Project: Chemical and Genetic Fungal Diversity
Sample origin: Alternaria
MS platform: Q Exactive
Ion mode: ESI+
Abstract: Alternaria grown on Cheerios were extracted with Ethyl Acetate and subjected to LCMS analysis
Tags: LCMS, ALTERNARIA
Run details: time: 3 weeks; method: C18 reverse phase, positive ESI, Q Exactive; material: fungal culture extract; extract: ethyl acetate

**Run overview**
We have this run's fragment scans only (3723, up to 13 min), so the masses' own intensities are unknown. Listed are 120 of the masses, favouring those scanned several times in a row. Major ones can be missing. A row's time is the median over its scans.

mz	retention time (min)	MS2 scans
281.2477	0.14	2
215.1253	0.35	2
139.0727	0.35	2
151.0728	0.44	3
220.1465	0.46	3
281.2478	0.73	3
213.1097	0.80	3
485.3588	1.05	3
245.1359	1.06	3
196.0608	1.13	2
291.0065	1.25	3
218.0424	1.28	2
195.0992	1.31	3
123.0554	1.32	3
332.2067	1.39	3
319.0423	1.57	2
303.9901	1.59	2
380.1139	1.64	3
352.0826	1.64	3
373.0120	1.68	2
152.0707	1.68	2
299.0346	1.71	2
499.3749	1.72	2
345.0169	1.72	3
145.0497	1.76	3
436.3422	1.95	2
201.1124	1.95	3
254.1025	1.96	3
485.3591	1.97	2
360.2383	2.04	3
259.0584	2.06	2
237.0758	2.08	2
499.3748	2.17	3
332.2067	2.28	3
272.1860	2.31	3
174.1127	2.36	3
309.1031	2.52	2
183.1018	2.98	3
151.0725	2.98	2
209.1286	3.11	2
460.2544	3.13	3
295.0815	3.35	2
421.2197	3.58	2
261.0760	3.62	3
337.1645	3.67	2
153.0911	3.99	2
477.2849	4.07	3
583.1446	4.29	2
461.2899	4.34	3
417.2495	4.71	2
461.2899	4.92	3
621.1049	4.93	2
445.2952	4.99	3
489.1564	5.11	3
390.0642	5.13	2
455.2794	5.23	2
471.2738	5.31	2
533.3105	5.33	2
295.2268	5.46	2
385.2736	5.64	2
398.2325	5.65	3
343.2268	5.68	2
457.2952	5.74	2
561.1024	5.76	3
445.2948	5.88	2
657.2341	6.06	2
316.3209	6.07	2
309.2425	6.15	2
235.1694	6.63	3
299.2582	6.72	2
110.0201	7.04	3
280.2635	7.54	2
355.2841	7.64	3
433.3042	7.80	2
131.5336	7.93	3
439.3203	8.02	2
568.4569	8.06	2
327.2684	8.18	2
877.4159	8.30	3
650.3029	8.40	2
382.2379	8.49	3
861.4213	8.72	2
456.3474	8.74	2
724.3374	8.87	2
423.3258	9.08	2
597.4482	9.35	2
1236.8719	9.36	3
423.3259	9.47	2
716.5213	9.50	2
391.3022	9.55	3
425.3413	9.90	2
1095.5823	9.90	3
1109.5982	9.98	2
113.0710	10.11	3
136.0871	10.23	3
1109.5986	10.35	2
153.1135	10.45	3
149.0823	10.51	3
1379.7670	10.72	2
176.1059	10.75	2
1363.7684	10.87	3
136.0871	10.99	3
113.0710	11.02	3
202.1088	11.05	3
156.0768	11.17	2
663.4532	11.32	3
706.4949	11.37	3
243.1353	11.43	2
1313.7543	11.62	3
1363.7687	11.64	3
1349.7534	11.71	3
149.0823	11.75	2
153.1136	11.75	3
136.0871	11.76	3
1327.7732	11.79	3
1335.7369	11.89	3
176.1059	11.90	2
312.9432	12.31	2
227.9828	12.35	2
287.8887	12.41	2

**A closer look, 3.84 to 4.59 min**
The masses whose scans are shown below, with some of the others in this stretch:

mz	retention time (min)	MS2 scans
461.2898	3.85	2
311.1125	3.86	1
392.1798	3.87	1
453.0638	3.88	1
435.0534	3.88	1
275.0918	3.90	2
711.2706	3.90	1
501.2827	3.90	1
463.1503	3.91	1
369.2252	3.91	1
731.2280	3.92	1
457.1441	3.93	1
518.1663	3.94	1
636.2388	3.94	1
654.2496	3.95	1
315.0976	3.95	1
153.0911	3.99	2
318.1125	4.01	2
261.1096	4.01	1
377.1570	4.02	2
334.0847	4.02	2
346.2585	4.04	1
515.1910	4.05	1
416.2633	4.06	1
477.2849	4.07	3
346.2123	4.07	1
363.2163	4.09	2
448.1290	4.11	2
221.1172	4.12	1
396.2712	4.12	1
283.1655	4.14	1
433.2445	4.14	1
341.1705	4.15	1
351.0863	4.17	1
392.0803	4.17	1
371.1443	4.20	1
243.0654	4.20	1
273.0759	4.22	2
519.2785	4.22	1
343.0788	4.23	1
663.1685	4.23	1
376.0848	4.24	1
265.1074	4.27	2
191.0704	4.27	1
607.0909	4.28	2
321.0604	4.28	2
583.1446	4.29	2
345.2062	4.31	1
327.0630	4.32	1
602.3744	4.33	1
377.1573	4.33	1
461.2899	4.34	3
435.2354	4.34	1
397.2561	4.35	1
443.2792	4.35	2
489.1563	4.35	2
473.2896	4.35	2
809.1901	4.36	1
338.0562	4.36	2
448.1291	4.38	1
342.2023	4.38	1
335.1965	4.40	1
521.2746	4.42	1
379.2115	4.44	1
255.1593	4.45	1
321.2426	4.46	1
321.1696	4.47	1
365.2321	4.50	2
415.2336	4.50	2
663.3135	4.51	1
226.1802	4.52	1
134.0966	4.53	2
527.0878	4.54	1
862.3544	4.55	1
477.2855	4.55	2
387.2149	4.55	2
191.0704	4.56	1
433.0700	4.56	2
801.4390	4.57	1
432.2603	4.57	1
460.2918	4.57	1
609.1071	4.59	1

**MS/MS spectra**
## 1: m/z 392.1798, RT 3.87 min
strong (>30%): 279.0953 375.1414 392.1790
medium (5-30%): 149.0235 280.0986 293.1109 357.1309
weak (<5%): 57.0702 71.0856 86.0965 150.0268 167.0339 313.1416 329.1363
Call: C17H27N3NaO6+; most likely C17H27N3O6 as [M+Na]+. No structure assigned.
Peaks: 392.1790 = C17H27N3NaO6+ precursor; 293.1109 = C12H18N2NaO5+ (C5H9NO lost); 279.0953 = C11H16N2NaO5+ (C6H11NO lost); 149.0235 = C8H5O3+

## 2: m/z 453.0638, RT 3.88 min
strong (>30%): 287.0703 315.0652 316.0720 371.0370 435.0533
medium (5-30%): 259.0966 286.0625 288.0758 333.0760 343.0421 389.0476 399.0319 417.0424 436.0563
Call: C23H17O8S+; most likely C23H16O8S as [M+H]+. No structure assigned.
Peaks: 435.0533 = C23H15O7S+ (H2O lost); 417.0424 = C23H13O6S+ (2 H2O lost); 389.0476 = C22H13O5S+ (CH2O2 + H2O lost); 343.0421 = C21H11O3S+ (C2H6O5 lost); 333.0760 = C20H13O5+ (C3H4O3S lost); 316.0720 = C20H12O4+•; 315.0652 = C20H11O4+ (C3H6O4S lost); 287.0703 = C19H11O3+ (C4H6O5S lost); 286.0625 = C19H10O3+•

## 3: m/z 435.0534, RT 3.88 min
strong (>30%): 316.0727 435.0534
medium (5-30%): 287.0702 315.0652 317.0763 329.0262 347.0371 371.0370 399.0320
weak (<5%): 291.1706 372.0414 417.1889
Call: Comes out with scan 2, and together they fit one molecule, C23H16O8S, as [M+H]+ there and [M+H-H2O]+ here. So this ion is probably C23H15O7S+.
Peaks: 435.0534 = C23H15O7S+ precursor; 347.0371 = C20H11O4S+ (C3H4O3 lost); 316.0727 = C20H12O4+•; 315.0652 = C20H11O4+ (C3H4O3S lost); 287.0702 = C19H11O3+ (C4H4O4S lost)

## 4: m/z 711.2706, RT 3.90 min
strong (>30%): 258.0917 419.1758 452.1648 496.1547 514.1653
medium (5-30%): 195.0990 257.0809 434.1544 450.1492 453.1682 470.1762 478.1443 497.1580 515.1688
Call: Formula: undetermined. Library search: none.

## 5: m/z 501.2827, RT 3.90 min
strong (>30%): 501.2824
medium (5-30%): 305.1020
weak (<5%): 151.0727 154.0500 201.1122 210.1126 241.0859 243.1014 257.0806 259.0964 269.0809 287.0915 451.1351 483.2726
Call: Ion formula probably C25H37N6O5+. A better scan would help confirm this.
Peaks: 501.2824 = C25H37N6O5+ precursor; 483.2726 = C25H35N6O4+ (H2O lost); 287.0915 = C16H15O5+; 269.0809 = C16H13O4+; 259.0964 = C15H15O4+; 257.0806 = C15H13O4+; 243.1014 = C15H15O3+; 241.0859 = C15H13O3+; 210.1126 = C11H16NO3+; 201.1122 = C10H17O4+; 154.0500 = C7H8NO3+

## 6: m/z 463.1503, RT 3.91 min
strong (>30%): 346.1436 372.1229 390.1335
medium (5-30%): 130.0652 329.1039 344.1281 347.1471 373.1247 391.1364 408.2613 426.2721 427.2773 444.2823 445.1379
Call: C25H23N2O7+; most likely C25H22N2O7 as [M+H]+. No structure assigned. A better scan would help confirm this.
Peaks: 390.1335 = C23H20NO5+ (C2H3NO2 lost); 372.1229 = C23H18NO4+ (C2H5NO3 lost); 346.1436 = C22H20NO3+ (C3H3NO4 lost); 344.1281 = C22H18NO3+ (C3H5NO4 lost); 130.0652 = C9H8N+

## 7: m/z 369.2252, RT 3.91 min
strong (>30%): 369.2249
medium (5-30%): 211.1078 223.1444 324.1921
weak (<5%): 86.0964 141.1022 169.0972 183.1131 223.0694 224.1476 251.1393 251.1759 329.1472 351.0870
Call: By mass alone: 169.0972 C8H13N2O2+, 141.1022 C7H13N2O+, 86.0964 C5H12N+. Formula: undetermined. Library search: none.

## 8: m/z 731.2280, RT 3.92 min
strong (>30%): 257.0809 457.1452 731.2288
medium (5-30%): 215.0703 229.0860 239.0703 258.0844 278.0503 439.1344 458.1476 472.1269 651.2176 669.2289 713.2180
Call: Losses from the precursor: H2O to 713.2180. Formula candidates: C34H39N2O16+ 0.25. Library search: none.

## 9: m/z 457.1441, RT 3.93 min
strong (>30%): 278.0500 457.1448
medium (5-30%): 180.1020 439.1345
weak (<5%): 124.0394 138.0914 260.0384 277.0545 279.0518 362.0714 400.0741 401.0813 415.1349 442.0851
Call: Losses from the precursor: H2O to 439.1345. By mass alone: 138.0914 C8H12NO+, 124.0394 C6H6NO2+. Formula: undetermined. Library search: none.

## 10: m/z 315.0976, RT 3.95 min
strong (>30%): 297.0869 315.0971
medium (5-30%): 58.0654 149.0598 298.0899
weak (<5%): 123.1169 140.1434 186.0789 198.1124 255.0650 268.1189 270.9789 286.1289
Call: Ion formula probably C16H15N2O5+.
Peaks: 315.0971 = C16H15N2O5+ precursor; 297.0869 = C16H13N2O4+ (H2O lost); 149.0598 = C9H9O2+ (C7H6N2O3 lost); 58.0654 = C3H8N+

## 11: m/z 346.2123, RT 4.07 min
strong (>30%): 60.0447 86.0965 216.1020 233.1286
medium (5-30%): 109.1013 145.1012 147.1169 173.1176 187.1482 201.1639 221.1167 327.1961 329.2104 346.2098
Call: Composition C19H28N3O3+; not identified further. Class: Carboxylic acids and derivatives.
Peaks: 346.2098 = C19H28N3O3+ precursor; 329.2104 = C19H27N3O2+•; 233.1286 = C13H17N2O2+ (C6H11NO lost); 221.1167 = C13H17O3+ (C6H11N3 lost); 216.1020 = C13H14NO2+ (C6H14N2O lost); 201.1639 = C15H21+ (C4H7N3O3 lost); 187.1482 = C14H19+ (C5H9N3O3 lost); 173.1176 = C9H17O3+ (C10H11N3 lost); 147.1169 = C11H15+ (C8H13N3O3 lost); 145.1012 = C11H13+; 109.1013 = C8H13+; 86.0965 = C5H12N+; 60.0447 = C2H6NO+

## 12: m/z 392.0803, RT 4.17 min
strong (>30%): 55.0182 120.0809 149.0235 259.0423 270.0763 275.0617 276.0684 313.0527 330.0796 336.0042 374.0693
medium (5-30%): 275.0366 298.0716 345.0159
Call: Reads as calcium adduct ion (CaC12H22N3O7S+).

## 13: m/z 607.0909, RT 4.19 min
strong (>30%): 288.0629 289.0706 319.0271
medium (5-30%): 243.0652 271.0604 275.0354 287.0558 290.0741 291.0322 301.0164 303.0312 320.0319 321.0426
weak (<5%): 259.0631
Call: Ion formula probably C30H23O12S+.
Peaks: 321.0426 = C15H13O6S+; 319.0271 = C15H11O6S+; 303.0312 = C15H11O5S+; 301.0164 = C15H9O5S+; 291.0322 = C14H11O5S+; 289.0706 = C15H13O6+; 288.0629 = C15H12O6+•; 287.0558 = C15H11O6+; 271.0604 = C15H11O5+; 243.0652 = C14H11O4+

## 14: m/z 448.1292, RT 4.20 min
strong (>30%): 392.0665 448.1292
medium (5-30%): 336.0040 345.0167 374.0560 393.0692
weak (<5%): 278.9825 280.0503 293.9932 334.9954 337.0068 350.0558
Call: Reads as metal adduct ion.

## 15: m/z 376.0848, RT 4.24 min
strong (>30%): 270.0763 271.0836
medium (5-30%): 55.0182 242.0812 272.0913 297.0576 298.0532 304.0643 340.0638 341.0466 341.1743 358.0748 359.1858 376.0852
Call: Ion formula probably C18H18NO6S+.
Peaks: 376.0852 = C18H18NO6S+ precursor; 358.0748 = C18H16NO5S+ (H2O lost); 340.0638 = C18H14NO4S+ (2 H2O lost); 304.0643 = C15H14NO4S+ (C3H4O2 lost); 298.0532 = C16H12NO3S+ (C2H6O3 lost); 297.0576 = C17H13O3S+ (CH5NO3 lost); 272.0913 = C15H14NO4+ (C3H4O2S lost); 271.0836 = C15H13NO4+•; 270.0763 = C15H12NO4+ (C3H6O2S lost); 242.0812 = C14H12NO3+ (C4H6O3S lost); 55.0182 = C3H3O+

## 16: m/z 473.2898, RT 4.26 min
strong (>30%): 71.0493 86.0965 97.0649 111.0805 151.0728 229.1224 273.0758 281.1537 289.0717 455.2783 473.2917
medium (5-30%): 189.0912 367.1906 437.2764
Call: Losses from the precursor: H2O to 455.2783. By mass alone: 111.0805 C7H11O+, 97.0649 C6H9O+, 86.0965 C5H12N+, 71.0493 C4H7O+. Formula: undetermined. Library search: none.

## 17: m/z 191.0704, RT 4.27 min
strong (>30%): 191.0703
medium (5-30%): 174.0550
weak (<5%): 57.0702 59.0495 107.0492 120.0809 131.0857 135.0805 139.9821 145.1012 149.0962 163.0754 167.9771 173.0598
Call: Losses from the precursor: H2O to 173.0598. By mass alone: 131.0857 C10H11+, 107.0492 C7H7O+, 59.0495 C3H7O+. Formula: undetermined. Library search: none.

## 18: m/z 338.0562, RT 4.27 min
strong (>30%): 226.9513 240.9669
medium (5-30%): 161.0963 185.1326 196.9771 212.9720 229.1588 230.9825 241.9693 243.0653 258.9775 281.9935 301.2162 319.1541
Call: Reads as inorganic or metal-containing ion.

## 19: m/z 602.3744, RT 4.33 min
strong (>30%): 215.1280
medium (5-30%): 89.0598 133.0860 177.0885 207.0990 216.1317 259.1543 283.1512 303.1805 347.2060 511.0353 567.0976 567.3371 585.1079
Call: C27H56NO13+; most likely C27H52O13 as [M+NH4]+. No structure assigned.
Candidates for C27H52O13 [M+NH4]+, with the chance of each: O=C(O)CCCCCCCC(=O)OCCOCCOCCOCCOCCOCCOCCOCCOCCO (in silico), p=0.15; O=C(CCCCCCCC(=O)OCCOCCOCCOCCOCCO)OCCOCCOCCOCCO (in silico), p=0.07; not listed, p=0.78
Peaks: 567.3371 = C27H51O12+ (H2O + NH3 lost); 303.1805 = C15H27O6+; 259.1543 = C13H23O5+; 215.1280 = C11H19O4+; 133.0860 = C6H13O3+; 89.0598 = C4H9O2+

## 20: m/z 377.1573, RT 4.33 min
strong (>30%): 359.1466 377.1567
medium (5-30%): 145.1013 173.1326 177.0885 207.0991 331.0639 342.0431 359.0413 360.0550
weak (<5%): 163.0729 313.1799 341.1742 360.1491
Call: Ion formula probably C18H26NaO7+.
Peaks: 377.1567 = C18H26NaO7+ precursor; 359.1466 = C18H24NaO6+ (H2O lost); 207.0991 = C10H16NaO3+ (C8H10O4 lost); 177.0885 = C9H14NaO2+; 173.1326 = C13H17+; 163.0729 = C8H12NaO2+; 145.1013 = C11H13+

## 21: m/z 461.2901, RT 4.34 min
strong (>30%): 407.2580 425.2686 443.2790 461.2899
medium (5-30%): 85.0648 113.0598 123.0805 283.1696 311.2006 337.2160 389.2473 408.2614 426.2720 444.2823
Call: C27H41O6+; most likely C27H40O6 as [M+H]+. No structure assigned. Class: Steroids and steroid derivatives.
Peaks: 461.2899 = C27H41O6+ precursor; 443.2790 = C27H39O5+ (H2O lost); 425.2686 = C27H37O4+ (2 H2O lost); 407.2580 = C27H35O3+ (3 H2O lost); 389.2473 = C27H33O2+; 311.2006 = C21H27O2+ (C6H14O4 lost); 283.1696 = C19H23O2+ (C8H18O4 lost); 123.0805 = C8H11O+; 113.0598 = C6H9O2+; 85.0648 = C5H9O+

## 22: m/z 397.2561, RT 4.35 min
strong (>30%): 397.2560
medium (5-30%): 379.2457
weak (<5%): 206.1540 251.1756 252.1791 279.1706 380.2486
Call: C20H38NaO6+; most likely C20H38O6 as [M+Na]+. No structure assigned. Class: Prenol lipids.
Peaks: 397.2560 = C20H38NaO6+ precursor; 379.2457 = C20H36NaO5+ (H2O lost)

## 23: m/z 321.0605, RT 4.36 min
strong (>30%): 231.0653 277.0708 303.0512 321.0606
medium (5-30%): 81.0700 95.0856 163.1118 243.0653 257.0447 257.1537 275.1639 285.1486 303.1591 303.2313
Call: [M+H]+ of C15H12O8; a weak lead is alternarian acid, COc1cc(O)c(C(=O)O)c(-c2c(C)cc(C(=O)O)oc2=O)c1 or something close to it.
Candidates for C15H12O8 [M+H]+, with the chance of each: alternarian acid, COc1cc(O)c(C(=O)O)c(-c2c(C)cc(C(=O)O)oc2=O)c1, p=0.09; Alternatain B, COc1cc(O)c(C(=O)O)c(-c2cc(=O)oc(C(=O)O)c2C)c1, p=0.05; not listed, p=0.86
Peaks: 321.0606 = C15H13O8+ precursor; 277.0708 = C14H13O6+ (CO2 lost); 257.0447 = C14H9O5+ (CH2O2 + H2O lost); 243.0653 = C14H11O4+ (CH2O4 lost); 231.0653 = C13H11O4+ (C2H2O4 lost)

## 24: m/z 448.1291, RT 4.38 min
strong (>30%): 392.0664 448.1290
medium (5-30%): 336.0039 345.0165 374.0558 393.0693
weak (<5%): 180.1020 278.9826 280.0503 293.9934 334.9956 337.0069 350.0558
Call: Reads as metal adduct ion.

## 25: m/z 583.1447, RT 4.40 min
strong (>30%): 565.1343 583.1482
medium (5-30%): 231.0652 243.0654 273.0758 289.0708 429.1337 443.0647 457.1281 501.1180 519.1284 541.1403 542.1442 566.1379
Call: C29H27O13+; most likely C29H26O13 as [M+H]+. No structure assigned.
Peaks: 583.1482 = C29H27O13+ precursor; 565.1343 = C29H25O12+ (H2O lost); 519.1284 = C28H23O10+ (CH2O2 + H2O lost); 501.1180 = C28H21O9+; 457.1281 = C27H21O7+ (C2H6O6 lost); 429.1337 = C26H21O6+ (C3H6O7 lost); 289.0708 = C15H13O6+; 273.0758 = C15H13O5+; 243.0654 = C14H11O4+; 231.0652 = C13H11O4+

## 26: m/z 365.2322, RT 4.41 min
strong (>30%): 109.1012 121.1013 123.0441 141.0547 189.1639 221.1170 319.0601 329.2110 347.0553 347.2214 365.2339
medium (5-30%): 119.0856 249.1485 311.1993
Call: C21H33O5+; most likely C21H32O5 as [M+H]+. No structure assigned.
Peaks: 365.2339 = C21H33O5+ precursor; 347.2214 = C21H31O4+ (H2O lost); 329.2110 = C21H29O3+ (2 H2O lost); 249.1485 = C15H21O3+ (C6H12O2 lost); 221.1170 = C13H17O3+ (C8H16O2 lost); 189.1639 = C14H21+ (C7H12O5 lost); 141.0547 = C7H9O3+; 123.0441 = C7H7O2+; 121.1013 = C9H13+; 119.0856 = C9H11+; 109.1012 = C8H13+

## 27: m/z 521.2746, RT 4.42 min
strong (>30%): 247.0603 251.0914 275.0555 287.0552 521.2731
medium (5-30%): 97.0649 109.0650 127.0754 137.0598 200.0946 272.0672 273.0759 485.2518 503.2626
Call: Composition C28H41O9+; not identified further.
Peaks: 521.2731 = C28H41O9+ precursor; 503.2626 = C28H39O8+ (H2O lost); 275.0555 = C14H11O6+; 273.0759 = C15H13O5+; 272.0672 = C15H12O5+•; 251.0914 = C13H15O5+; 247.0603 = C13H11O5+; 137.0598 = C8H9O2+; 127.0754 = C7H11O2+; 109.0650 = C7H9O+; 97.0649 = C6H9O+

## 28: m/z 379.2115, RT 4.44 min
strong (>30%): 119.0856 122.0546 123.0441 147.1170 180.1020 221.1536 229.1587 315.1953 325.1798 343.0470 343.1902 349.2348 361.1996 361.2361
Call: Composition C21H31O6+; not identified further.
Peaks: 343.1902 = C21H27O4+ (2 H2O lost); 325.1798 = C21H25O3+ (3 H2O lost); 315.1953 = C20H27O3+ (CH2O2 + H2O lost); 229.1587 = C16H21O+ (C5H10O5 lost); 221.1536 = C14H21O2+ (C7H10O4 lost); 147.1170 = C11H15+; 123.0441 = C7H7O2+; 119.0856 = C9H11+

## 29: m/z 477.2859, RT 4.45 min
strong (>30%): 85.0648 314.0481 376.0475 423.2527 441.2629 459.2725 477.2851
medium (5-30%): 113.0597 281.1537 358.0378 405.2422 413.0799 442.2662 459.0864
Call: C27H41O7+; most likely C27H40O7 as [M+H]+. No structure assigned.

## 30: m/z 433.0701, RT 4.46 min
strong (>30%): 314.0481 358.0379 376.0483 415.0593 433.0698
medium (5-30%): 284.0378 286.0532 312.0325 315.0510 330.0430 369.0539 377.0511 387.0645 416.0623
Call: Reads as iron adduct ion (FeC18H21N2O7+).

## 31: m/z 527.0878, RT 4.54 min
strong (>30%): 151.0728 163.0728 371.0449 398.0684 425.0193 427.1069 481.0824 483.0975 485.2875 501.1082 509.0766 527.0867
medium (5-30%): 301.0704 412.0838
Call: Losses from the precursor: H2O to 509.0766, CO2 to 483.0975, CH2O2 to 481.0824. Formula: undetermined. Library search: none.

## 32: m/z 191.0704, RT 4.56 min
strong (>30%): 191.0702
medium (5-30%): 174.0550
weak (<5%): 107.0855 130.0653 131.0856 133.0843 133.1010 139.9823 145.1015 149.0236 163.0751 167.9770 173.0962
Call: Ion formula probably C11H11O3+. A better scan would help confirm this.

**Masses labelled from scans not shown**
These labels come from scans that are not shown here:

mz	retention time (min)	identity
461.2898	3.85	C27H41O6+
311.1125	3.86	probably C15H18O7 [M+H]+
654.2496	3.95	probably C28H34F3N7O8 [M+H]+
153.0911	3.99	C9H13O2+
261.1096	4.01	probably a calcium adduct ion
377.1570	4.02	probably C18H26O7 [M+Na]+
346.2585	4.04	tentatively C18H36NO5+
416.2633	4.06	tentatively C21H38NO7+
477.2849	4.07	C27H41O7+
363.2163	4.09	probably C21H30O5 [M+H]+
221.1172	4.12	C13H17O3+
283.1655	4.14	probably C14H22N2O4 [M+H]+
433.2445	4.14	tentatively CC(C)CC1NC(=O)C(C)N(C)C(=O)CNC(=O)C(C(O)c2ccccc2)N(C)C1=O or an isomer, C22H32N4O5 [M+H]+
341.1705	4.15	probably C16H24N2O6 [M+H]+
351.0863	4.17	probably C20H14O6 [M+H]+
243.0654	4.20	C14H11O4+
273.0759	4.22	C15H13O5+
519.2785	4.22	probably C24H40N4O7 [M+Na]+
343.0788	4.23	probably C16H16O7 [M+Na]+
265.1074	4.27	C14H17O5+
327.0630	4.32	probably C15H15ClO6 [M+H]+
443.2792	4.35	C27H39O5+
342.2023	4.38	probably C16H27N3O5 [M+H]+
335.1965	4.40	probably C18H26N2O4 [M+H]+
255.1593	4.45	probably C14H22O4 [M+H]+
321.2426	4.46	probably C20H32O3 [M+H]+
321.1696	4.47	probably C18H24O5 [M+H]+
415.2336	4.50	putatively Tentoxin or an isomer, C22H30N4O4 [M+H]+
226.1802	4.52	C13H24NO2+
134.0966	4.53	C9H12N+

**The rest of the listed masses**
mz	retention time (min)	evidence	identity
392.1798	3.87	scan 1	probably C17H27N3O6 [M+Na]+
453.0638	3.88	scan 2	probably C23H16O8S [M+H]+
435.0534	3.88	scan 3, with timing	probably [M+H-H2O]+ of the molecule that gives 453.0638 (C23H16O8S)
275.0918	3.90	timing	probably [M+H-2H2O]+ of the molecule that gives 311.1125 (C15H18O7)
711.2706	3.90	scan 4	unknown
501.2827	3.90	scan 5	tentatively C25H37N6O5+
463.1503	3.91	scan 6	probably C25H22N2O7 [M+H]+
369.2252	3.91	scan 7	unknown
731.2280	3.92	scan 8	unknown
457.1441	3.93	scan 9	unknown
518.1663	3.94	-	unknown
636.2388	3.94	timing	probably [M+H-H2O]+ of the molecule that gives 654.2496 (C28H34F3N7O8)
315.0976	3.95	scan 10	tentatively C16H15N2O5+
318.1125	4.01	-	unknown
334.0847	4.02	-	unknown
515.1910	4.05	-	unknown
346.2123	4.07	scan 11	C19H28N3O3+
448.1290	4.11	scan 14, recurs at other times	probably a metal adduct ion (perhaps background, or a peak's tail)
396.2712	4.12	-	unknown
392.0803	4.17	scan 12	probably a calcium adduct ion
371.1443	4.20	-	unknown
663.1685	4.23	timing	probably [2M+Na]+ of the molecule that gives 343.0788 (C16H16O7)
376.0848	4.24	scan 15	tentatively C18H18NO6S+
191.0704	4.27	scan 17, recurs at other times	unknown (perhaps background, or a peak's tail)
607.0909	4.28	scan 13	tentatively C30H23O12S+
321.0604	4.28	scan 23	tentatively alternarian acid or an isomer, C15H12O8 [M+H]+
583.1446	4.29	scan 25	probably C29H26O13 [M+H]+
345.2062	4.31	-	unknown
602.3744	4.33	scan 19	probably C27H52O13 [M+NH4]+
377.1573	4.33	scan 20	tentatively C18H26NaO7+
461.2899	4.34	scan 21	probably C27H40O6 [M+H]+
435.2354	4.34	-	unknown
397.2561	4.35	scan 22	probably C20H38O6 [M+Na]+
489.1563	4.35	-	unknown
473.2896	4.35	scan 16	unknown
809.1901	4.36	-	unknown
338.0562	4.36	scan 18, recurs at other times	probably an inorganic or metal-containing ion (perhaps background, or a peak's tail)
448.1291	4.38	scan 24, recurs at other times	probably a metal adduct ion (perhaps background, or a peak's tail)
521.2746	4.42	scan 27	C28H41O9+
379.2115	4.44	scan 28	C21H31O6+
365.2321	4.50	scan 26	probably C21H32O5 [M+H]+
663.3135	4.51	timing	probably [2M+Na]+ of the molecule that gives 321.1696 (C18H24O5)
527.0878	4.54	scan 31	unknown
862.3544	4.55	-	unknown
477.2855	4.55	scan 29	probably C27H40O7 [M+H]+
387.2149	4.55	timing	probably [M+Na]+ of the molecule that gives 365.2321 (C21H32O5)
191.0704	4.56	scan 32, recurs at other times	tentatively C11H11O3+ (perhaps background, or a peak's tail)
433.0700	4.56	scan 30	probably an iron adduct ion
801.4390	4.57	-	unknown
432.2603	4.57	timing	probably [M+NH4]+ of the molecule that gives 415.2336 (putatively Tentoxin or an isomer)
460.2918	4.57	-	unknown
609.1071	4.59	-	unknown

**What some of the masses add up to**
- At 3.86 min, 2 masses probably come from one molecule, C15H18O7: 311.1125 [M+H]+ and 275.0918 [M+H-2H2O]+.
- At 3.88 min, 2 masses probably come from one molecule, C23H16O8S: 453.0638 [M+H]+ and 435.0534 [M+H-H2O]+.
- At 3.95 min, 2 masses probably come from one molecule, C28H34F3N7O8: 654.2496 [M+H]+ and 636.2388 [M+H-H2O]+.
- At 4.23 min, 2 masses probably come from one molecule, C16H16O7: 343.0788 [M+Na]+ and 663.1685 [2M+Na]+.
- At 4.47 min, 2 masses probably come from one molecule, C18H24O5: 321.1696 [M+H]+ and 663.3135 [2M+Na]+.
- At 4.50 min, 2 masses probably come from one molecule, C21H32O5: 365.2321 [M+H]+ and 387.2149 [M+Na]+.
- At 4.50 min, 2 masses probably come from one molecule, putatively Tentoxin or an isomer (C22H30N4O4): 415.2336 [M+H]+ and 432.2603 [M+NH4]+.